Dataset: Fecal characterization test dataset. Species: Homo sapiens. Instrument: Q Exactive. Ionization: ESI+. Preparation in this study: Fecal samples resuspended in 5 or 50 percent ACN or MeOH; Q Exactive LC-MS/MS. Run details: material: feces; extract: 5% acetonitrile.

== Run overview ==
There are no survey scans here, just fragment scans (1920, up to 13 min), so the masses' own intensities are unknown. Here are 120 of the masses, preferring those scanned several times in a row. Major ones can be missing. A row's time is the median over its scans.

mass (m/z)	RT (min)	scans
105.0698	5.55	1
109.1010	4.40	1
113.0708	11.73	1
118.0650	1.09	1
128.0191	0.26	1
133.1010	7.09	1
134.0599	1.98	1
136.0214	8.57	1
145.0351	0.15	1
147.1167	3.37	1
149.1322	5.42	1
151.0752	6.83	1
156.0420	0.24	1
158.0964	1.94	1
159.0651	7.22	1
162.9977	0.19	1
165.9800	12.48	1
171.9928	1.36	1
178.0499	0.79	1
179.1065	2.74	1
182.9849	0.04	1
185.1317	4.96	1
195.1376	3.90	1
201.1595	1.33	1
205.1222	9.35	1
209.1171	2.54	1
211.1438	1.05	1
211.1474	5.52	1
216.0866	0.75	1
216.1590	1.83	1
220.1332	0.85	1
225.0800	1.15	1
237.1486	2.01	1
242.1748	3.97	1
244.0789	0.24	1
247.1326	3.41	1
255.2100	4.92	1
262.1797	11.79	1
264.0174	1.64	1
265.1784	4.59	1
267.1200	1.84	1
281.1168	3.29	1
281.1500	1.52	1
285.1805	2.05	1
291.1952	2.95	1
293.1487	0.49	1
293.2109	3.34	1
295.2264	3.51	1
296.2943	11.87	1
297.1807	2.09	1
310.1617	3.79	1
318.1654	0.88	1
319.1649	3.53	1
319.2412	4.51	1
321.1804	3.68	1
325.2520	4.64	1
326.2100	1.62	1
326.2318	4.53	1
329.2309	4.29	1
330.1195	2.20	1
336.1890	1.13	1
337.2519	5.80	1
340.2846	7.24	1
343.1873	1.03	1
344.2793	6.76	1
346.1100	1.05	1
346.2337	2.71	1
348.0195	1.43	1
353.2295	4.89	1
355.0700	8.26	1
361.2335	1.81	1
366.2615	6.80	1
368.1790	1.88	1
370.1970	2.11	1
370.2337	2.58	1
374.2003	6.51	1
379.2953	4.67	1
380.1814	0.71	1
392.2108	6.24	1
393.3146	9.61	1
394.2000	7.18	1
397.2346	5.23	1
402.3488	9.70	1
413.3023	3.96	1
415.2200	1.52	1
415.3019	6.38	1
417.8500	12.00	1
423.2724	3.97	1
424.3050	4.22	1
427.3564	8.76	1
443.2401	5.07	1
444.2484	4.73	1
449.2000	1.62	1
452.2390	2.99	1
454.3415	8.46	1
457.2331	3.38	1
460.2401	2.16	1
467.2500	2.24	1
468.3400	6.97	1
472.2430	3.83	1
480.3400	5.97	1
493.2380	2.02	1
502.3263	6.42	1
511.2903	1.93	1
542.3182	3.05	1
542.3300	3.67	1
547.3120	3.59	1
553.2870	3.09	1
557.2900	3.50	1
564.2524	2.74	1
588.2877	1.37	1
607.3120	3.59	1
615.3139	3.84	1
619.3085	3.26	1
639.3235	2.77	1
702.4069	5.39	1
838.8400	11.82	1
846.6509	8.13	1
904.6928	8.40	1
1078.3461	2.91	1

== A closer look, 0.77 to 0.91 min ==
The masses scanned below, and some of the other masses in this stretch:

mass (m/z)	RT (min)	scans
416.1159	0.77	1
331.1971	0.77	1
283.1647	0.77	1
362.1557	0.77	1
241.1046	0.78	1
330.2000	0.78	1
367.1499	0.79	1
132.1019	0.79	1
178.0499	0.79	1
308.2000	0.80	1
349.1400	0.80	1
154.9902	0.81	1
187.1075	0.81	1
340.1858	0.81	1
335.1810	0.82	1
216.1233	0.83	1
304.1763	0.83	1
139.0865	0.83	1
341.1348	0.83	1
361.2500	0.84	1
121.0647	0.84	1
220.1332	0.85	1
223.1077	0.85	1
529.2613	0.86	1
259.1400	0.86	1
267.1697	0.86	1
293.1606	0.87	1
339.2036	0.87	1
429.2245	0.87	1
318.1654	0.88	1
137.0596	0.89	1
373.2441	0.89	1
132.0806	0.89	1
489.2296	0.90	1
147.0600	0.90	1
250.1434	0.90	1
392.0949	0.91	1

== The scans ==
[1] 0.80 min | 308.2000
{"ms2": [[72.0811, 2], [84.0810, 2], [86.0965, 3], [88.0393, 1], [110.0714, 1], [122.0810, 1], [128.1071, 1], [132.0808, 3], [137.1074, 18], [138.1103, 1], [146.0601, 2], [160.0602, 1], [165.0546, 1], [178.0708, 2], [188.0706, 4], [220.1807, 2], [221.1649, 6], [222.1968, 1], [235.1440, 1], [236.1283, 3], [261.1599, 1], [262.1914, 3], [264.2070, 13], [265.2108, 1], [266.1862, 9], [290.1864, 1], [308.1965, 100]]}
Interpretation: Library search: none. Formula: undetermined. By mass alone: 132.0808 C9H10N+, 128.1071 C7H14NO+, 88.0393 C3H6NO2+, 86.0965 C5H12N+, 84.0810 C5H10N+, 72.0811 C4H10N+. Often a marker: 86.0965 (leucine or isoleucine immonium); isomers are possible.

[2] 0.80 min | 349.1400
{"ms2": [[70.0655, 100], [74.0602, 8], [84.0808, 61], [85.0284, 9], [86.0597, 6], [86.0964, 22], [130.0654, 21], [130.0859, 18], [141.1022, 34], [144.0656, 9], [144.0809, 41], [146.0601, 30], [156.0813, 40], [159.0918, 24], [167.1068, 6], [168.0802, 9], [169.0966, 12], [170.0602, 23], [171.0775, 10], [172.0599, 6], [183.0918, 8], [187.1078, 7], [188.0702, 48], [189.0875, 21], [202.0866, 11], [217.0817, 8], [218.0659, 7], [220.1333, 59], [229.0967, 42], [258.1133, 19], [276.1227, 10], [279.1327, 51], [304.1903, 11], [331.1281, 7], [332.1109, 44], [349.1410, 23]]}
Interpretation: C17H21N2O6+; most likely C17H20N2O6 as [M+H]+. No structure assigned.
Assigned peaks: 70.0655 C4H8N+; 74.0602 C3H8NO+; 84.0808 C5H10N+; 85.0284 C4H5O2+; 86.0597 C4H8NO+; 86.0964 C5H12N+; 130.0654 C9H8N+; 130.0859 C6H12NO2+; 141.1022 C7H13N2O+; 144.0656 C6H10NO3+; 144.0809 C10H10N+; 146.0601 C9H8NO+; 156.0813 C11H10N+; 159.0918 C10H11N2+; 167.1068 C10H15O2+; 168.0802 C12H10N+; 169.0966 C8H13N2O2+; 170.0602 C11H8NO+; 172.0599 C7H10NO4+; 183.0918 C12H11N2+; 187.1078 C8H15N2O3+; 188.0702 C11H10NO2+; 189.0875 C7H13N2O4+; 202.0866 C12H12NO2+; 217.0817 C8H13N2O5+; 218.0659 C8H12NO6+; 220.1333 C13H18NO2+; 229.0967 C13H13N2O2+; 258.1133 C15H16NO3+ (C2H5NO3 lost); 276.1227 C15H18NO4+ (C2H3NO2 lost); 279.1327 C14H19N2O4+ (C3H2O2 lost); 331.1281 C17H19N2O5+ (H2O lost); 349.1410 C17H21N2O6+ precursor

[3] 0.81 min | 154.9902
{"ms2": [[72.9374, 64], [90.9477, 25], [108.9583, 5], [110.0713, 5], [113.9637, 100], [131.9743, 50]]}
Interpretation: Likely inorganic or metal-containing ion.

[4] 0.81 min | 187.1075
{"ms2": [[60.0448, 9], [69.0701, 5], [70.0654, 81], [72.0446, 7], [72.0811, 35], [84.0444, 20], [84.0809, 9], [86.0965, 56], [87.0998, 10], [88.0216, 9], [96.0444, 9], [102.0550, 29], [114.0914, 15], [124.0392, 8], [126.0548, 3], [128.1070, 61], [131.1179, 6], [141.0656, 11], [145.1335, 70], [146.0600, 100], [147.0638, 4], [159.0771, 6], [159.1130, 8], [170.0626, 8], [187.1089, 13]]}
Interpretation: Best ion formula, uncertain: C8H15N2O3+.
Assigned peaks: 60.0448 C2H6NO+; 69.0701 C5H9+; 70.0654 C4H8N+; 72.0446 C3H6NO+; 72.0811 C4H10N+; 84.0444 C4H6NO+; 84.0809 C5H10N+; 86.0965 C5H12N+; 96.0444 C5H6NO+ (C3H9NO2 lost); 102.0550 C4H8NO2+ (C4H7NO lost); 114.0914 C6H12NO+ (C2H3NO2 lost); 124.0392 C6H6NO2+; 128.1070 C7H14NO+ (CHNO2 lost); 131.1179 C6H15N2O+ (C2O2 lost); 141.0656 C6H9N2O2+ (C2H6O lost); 159.0771 C6H11N2O3+ (C2H4 lost); 159.1130 C7H15N2O2+ (CO lost); 187.1089 C8H15N2O3+ precursor

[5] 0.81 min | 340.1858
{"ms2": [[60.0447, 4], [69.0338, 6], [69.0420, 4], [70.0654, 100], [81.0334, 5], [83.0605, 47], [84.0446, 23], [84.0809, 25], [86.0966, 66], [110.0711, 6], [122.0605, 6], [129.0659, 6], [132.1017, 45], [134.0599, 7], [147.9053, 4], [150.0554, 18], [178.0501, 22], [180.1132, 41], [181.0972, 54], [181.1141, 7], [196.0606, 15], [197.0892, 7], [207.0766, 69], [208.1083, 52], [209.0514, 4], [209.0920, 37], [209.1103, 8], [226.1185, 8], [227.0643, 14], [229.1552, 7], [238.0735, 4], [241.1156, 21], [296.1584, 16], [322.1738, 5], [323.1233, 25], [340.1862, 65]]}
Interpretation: Best ion formula, uncertain: C16H26N3O5+. Another ion of the same compound would help confirm this.
Assigned peaks: 69.0338 C4H5O+; 70.0654 C4H8N+; 81.0334 C5H5O+; 83.0605 C4H7N2+; 84.0446 C4H6NO+; 84.0809 C5H10N+; 86.0966 C5H12N+; 110.0711 C5H8N3+; 122.0605 C7H8NO+; 129.0659 C5H9N2O2+; 132.1017 C6H14NO2+; 134.0599 C8H8NO+; 150.0554 C8H8NO2+; 178.0501 C9H8NO3+; 180.1132 C9H14N3O+; 181.0972 C9H13N2O2+; 196.0606 C9H10NO4+; 207.0766 C10H11N2O3+; 208.1083 C10H14N3O2+; 209.0920 C10H13N2O3+; 226.1185 C10H16N3O3+; 229.1552 C11H21N2O3+; 340.1862 C16H26N3O5+ precursor

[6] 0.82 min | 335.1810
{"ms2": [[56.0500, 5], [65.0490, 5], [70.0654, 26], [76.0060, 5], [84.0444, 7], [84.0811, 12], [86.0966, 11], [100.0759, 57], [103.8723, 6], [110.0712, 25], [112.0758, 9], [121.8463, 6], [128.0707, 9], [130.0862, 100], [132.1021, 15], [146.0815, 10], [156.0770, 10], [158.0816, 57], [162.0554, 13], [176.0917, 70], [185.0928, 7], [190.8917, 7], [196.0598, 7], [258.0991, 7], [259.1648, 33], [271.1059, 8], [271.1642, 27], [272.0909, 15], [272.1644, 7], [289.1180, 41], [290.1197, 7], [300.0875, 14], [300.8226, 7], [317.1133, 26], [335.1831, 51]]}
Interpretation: C14H27N2O7+; most likely C14H26N2O7 as [M+H]+. No structure assigned. Class: Carboxylic acids and derivatives.
Assigned peaks: 56.0500 C3H6N+; 70.0654 C4H8N+; 84.0444 C4H6NO+; 84.0811 C5H10N+; 86.0966 C5H12N+; 100.0759 C5H10NO+; 112.0758 C6H10NO+; 128.0707 C6H10NO2+; 130.0862 C6H12NO2+; 132.1021 C6H14NO2+; 146.0815 C6H12NO3+; 158.0816 C7H12NO3+; 162.0554 C9H8NO2+; 176.0917 C7H14NO4+; 185.0928 C8H13N2O3+; 259.1648 C12H23N2O4+ (C2H4O3 lost); 271.1642 C13H23N2O4+ (CH2O2 + H2O lost); 335.1831 C14H27N2O7+ precursor

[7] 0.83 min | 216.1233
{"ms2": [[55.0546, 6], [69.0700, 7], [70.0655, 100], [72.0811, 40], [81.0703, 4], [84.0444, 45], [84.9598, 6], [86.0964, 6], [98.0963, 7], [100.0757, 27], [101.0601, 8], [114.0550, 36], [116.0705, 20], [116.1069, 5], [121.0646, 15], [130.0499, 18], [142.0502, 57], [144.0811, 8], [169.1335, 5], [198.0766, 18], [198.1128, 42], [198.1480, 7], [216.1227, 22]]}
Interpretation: C10H18NO4+; most likely C10H17NO4 as [M+H]+. No structure assigned. Class: Carboxylic acids and derivatives.
Assigned peaks: 55.0546 C4H7+; 69.0700 C5H9+; 70.0655 C4H8N+; 72.0811 C4H10N+; 81.0703 C6H9+; 84.0444 C4H6NO+; 86.0964 C5H12N+; 98.0963 C6H12N+; 100.0757 C5H10NO+; 101.0601 C5H9O2+; 114.0550 C5H8NO2+; 116.0705 C5H10NO2+; 116.1069 C6H14NO+; 121.0646 C8H9O+; 130.0499 C5H8NO3+ (C5H10O lost); 142.0502 C6H8NO3+ (C4H10O lost); 144.0811 C10H10N+; 198.1128 C10H16NO3+ (H2O lost); 216.1227 C10H18NO4+ precursor

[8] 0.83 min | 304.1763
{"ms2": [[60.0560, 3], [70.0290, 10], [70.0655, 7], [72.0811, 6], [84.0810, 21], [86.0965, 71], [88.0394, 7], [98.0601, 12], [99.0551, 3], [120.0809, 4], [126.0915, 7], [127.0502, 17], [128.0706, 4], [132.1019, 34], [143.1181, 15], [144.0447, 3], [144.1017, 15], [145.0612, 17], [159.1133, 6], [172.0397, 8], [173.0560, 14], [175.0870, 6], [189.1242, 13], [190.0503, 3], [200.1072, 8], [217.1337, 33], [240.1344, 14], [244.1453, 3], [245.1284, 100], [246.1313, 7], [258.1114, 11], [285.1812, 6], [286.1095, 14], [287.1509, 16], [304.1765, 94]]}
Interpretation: Best ion formula, uncertain: C15H22N5O2+.
Assigned peaks: 70.0290 C3H4NO+; 70.0655 C4H8N+; 72.0811 C4H10N+; 84.0810 C5H10N+; 86.0965 C5H12N+; 88.0394 C3H6NO2+; 98.0601 C5H8NO+; 126.0915 C7H12NO+; 127.0502 C5H7N2O2+; 132.1019 C6H14NO2+; 143.1181 C7H15N2O+; 144.1017 C7H14NO2+; 159.1133 C7H15N2O2+; 172.0397 C10H6NO2+; 175.0870 C10H11N2O+; 200.1072 C13H14NO+; 217.1337 C13H17N2O+ (C2H5N3O lost); 245.1284 C14H17N2O2+ (CH5N3 lost); 258.1114 C13H14N4O2+•; 287.1509 C15H19N4O2+ (NH3 lost); 304.1765 C15H22N5O2+ precursor
Ranked candidates for C15H21N5O2 [M+H]+: N=C(N)NCCCC1NC(=O)C(Cc2ccccc2)NC1=O, p=41%; none of these, p=59%

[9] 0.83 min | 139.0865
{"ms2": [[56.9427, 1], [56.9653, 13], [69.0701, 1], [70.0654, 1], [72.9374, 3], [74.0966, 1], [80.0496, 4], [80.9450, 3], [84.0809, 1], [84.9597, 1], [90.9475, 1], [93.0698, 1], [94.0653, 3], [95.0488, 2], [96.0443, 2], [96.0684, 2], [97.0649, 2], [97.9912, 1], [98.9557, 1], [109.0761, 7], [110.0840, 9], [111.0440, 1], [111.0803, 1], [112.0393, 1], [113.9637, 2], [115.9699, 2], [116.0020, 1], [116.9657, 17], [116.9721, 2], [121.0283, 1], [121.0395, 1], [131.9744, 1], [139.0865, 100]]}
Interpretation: Best ion formula, uncertain: C7H11N2O+. The call may need more than this one scan.

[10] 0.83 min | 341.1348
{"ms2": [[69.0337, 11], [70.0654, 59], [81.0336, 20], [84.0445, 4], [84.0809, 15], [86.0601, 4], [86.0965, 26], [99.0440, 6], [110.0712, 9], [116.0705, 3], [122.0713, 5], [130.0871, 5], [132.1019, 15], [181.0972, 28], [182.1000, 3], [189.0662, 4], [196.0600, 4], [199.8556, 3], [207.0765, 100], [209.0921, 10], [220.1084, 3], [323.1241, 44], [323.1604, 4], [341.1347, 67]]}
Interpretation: Best ion formula, uncertain: C15H21N2O7+.
Assigned peaks: 69.0337 C4H5O+; 70.0654 C4H8N+; 81.0336 C5H5O+; 84.0809 C5H10N+; 86.0965 C5H12N+; 99.0440 C5H7O2+; 130.0871 C6H12NO2+; 132.1019 C6H14NO2+; 181.0972 C9H13N2O2+; 189.0662 C10H9N2O2+; 196.0600 C9H10NO4+; 207.0765 C10H11N2O3+; 209.0921 C10H13N2O3+; 323.1241 C15H19N2O6+ (H2O lost); 341.1347 C15H21N2O7+ precursor
Ranked candidates for C15H20N2O7 [M+H]+: Cc1cc2[nH]c(=O)c(=O)n(CC(O)C(O)C(O)CO)c2cc1CO (in silico), p=12%; none of these, p=88%

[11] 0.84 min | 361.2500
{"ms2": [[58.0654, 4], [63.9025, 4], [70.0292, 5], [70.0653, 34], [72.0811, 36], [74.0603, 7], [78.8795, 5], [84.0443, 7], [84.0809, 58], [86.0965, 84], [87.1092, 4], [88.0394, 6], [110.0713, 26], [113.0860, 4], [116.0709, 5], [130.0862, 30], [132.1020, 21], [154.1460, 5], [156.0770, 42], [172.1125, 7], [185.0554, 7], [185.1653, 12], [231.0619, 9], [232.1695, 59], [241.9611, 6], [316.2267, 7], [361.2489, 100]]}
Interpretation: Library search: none. Formula: undetermined. By mass alone: 172.1125 C12H14N+, 132.1020 C6H14NO2+, 130.0862 C6H12NO2+, 116.0709 C5H10NO2+, 110.0713 C5H8N3+, 88.0394 C3H6NO2+, 86.0965 C5H12N+, 84.0809 C5H10N+, 84.0443 C4H6NO+, 74.0603 C3H8NO+, 72.0811 C4H10N+, 70.0653 C4H8N+, 70.0292 C3H4NO+. Often a marker: 110.0713 (histidine immonium), 86.0965 (leucine or isoleucine immonium), 84.0809 (lysine or pipecolate immonium); isomers are possible.

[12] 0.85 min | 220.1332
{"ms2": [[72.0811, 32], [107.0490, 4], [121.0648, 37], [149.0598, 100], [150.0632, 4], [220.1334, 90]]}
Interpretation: Composition C13H18NO2+; not identified further.
Assigned peaks: 72.0811 C4H10N+; 121.0648 C8H9O+ (C5H9NO lost); 149.0598 C9H9O2+ (C4H9N lost); 220.1334 C13H18NO2+ precursor

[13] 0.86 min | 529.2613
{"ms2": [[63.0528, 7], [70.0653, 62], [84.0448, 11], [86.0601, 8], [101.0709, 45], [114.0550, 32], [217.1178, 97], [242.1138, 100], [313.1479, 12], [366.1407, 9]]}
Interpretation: C22H37N6O9+; most likely C22H36N6O9 as [M+H]+. No structure assigned. Class: Polypeptides.
Assigned peaks: 70.0653 C4H8N+; 84.0448 C4H6NO+; 86.0601 C4H8NO+; 101.0709 C4H9N2O+; 114.0550 C5H8NO2+; 217.1178 C9H17N2O4+; 242.1138 C10H16N3O4+; 366.1407 C15H20N5O6+

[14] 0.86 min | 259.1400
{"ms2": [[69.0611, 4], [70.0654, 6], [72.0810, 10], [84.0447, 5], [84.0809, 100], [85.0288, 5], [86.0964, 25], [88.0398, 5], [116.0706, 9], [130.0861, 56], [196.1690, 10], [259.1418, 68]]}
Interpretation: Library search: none. Candidate ion formulas, none certain: C10H19N4O4+ 0.75. The first would be C10H18N4O4 as [M+H]+. Under C10H19N4O4+: fragment formulas: 130.0861 C6H12NO2+, 116.0706 C5H10NO2+, 88.0398 C3H6NO2+, 86.0964 C5H12N+, 85.0288 C4H5O2+, 84.0809 C5H10N+, 84.0447 C4H6NO+, 72.0810 C4H10N+, 70.0654 C4H8N+.

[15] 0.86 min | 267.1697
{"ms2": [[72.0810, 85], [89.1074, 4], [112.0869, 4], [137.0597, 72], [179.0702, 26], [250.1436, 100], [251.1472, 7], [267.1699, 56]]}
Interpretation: Composition C14H23N2O3+; not identified further. Class: Phenols.
Assigned peaks: 72.0810 C4H10N+; 137.0597 C8H9O2+; 179.0702 C10H11O3+ (C4H12N2 lost); 250.1436 C14H20NO3+ (NH3 lost); 267.1699 C14H23N2O3+ precursor

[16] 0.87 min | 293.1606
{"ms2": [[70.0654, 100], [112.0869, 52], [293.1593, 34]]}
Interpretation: Best ion formula, uncertain: C14H21N4O3+.
Assigned peaks: 70.0654 C4H8N+; 112.0869 C5H10N3+; 293.1593 C14H21N4O3+ precursor

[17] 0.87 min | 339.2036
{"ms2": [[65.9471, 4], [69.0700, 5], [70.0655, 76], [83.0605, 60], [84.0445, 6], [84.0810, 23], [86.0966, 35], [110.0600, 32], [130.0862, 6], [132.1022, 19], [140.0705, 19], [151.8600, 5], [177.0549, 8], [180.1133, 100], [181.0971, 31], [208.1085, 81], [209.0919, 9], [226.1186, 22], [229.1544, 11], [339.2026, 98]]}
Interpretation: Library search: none. Formula: undetermined. By mass alone: 140.0705 C7H10NO2+, 132.1022 C6H14NO2+, 130.0862 C6H12NO2+, 110.0600 C6H8NO+, 86.0966 C5H12N+, 84.0810 C5H10N+, 84.0445 C4H6NO+, 83.0605 C4H7N2+, 70.0655 C4H8N+. Often a marker: 86.0966 (leucine or isoleucine immonium), 84.0810 (lysine or pipecolate immonium), 70.0655 (proline immonium); isomers are possible.

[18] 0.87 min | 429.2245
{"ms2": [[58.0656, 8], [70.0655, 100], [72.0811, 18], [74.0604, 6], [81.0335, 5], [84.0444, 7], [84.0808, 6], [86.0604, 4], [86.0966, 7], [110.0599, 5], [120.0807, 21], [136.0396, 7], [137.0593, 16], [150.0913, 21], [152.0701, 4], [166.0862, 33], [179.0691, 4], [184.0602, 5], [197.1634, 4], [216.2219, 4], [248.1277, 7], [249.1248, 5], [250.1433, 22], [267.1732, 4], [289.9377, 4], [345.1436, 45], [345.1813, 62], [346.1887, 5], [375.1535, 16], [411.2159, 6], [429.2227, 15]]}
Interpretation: Best ion formula, uncertain: C20H33N2O8+. A better scan would help confirm this.
Assigned peaks: 58.0656 C3H8N+; 70.0655 C4H8N+; 72.0811 C4H10N+; 74.0604 C3H8NO+; 81.0335 C5H5O+; 84.0444 C4H6NO+; 84.0808 C5H10N+; 86.0966 C5H12N+; 110.0599 C6H8NO+; 120.0807 C8H10N+; 136.0396 C7H6NO2+; 137.0593 C8H9O2+; 150.0913 C9H12NO+; 152.0701 C8H10NO2+; 166.0862 C9H12NO2+; 184.0602 C8H10NO4+; 248.1277 C14H18NO3+; 250.1433 C14H20NO3+; 267.1732 C19H23O+; 345.1436 C18H21N2O5+; 345.1813 C19H25N2O4+; 429.2227 C20H33N2O8+ precursor
Ranked candidates for C20H32N2O8 [M+H]+: COc1cc(CCC(=O)NCCCCNCC(=O)C(O)C(O)C(O)CO)ccc1O (in silico), p=12%; none of these, p=88%

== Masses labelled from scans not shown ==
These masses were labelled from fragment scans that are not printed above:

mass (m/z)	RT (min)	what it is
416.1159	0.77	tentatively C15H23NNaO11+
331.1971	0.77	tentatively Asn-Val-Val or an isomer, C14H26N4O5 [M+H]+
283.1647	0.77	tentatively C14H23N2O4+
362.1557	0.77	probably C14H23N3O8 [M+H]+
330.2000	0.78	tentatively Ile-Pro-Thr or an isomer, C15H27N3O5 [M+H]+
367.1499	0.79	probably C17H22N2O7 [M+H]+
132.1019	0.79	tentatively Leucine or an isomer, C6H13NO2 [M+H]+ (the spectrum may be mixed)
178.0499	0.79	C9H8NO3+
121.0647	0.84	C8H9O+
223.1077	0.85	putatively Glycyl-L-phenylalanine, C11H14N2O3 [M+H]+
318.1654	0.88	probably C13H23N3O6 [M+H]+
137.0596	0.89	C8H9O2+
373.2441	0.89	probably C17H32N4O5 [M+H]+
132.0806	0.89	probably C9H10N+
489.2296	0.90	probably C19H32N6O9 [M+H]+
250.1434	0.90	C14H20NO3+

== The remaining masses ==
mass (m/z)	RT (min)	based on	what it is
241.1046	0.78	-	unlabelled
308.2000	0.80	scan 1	unlabelled
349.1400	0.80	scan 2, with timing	probably [M+H-H2O]+ of the molecule that gives 367.1499 (C17H22N2O7)
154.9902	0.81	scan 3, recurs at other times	probably an inorganic or metal-containing ion (perhaps background, or a peak's tail)
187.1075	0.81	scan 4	tentatively C8H15N2O3+
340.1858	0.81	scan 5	tentatively C16H26N3O5+
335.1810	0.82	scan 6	probably C14H26N2O7 [M+H]+
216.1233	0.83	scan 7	probably C10H17NO4 [M+H]+
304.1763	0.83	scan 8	tentatively C15H22N5O2+
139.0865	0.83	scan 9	tentatively C7H11N2O+
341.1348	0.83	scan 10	tentatively C15H21N2O7+
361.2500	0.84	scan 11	unlabelled
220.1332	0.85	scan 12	C13H18NO2+
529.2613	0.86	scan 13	probably C22H36N6O9 [M+H]+
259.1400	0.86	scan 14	unlabelled
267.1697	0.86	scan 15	C14H23N2O3+
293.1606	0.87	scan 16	tentatively C14H21N4O3+
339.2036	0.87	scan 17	unlabelled
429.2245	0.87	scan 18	tentatively C20H33N2O8+
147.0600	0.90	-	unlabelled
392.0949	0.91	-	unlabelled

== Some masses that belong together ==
- At 0.79 min, 2 masses probably come from one molecule, C17H22N2O7: 367.1499 [M+H]+ and 349.1400 [M+H-H2O]+.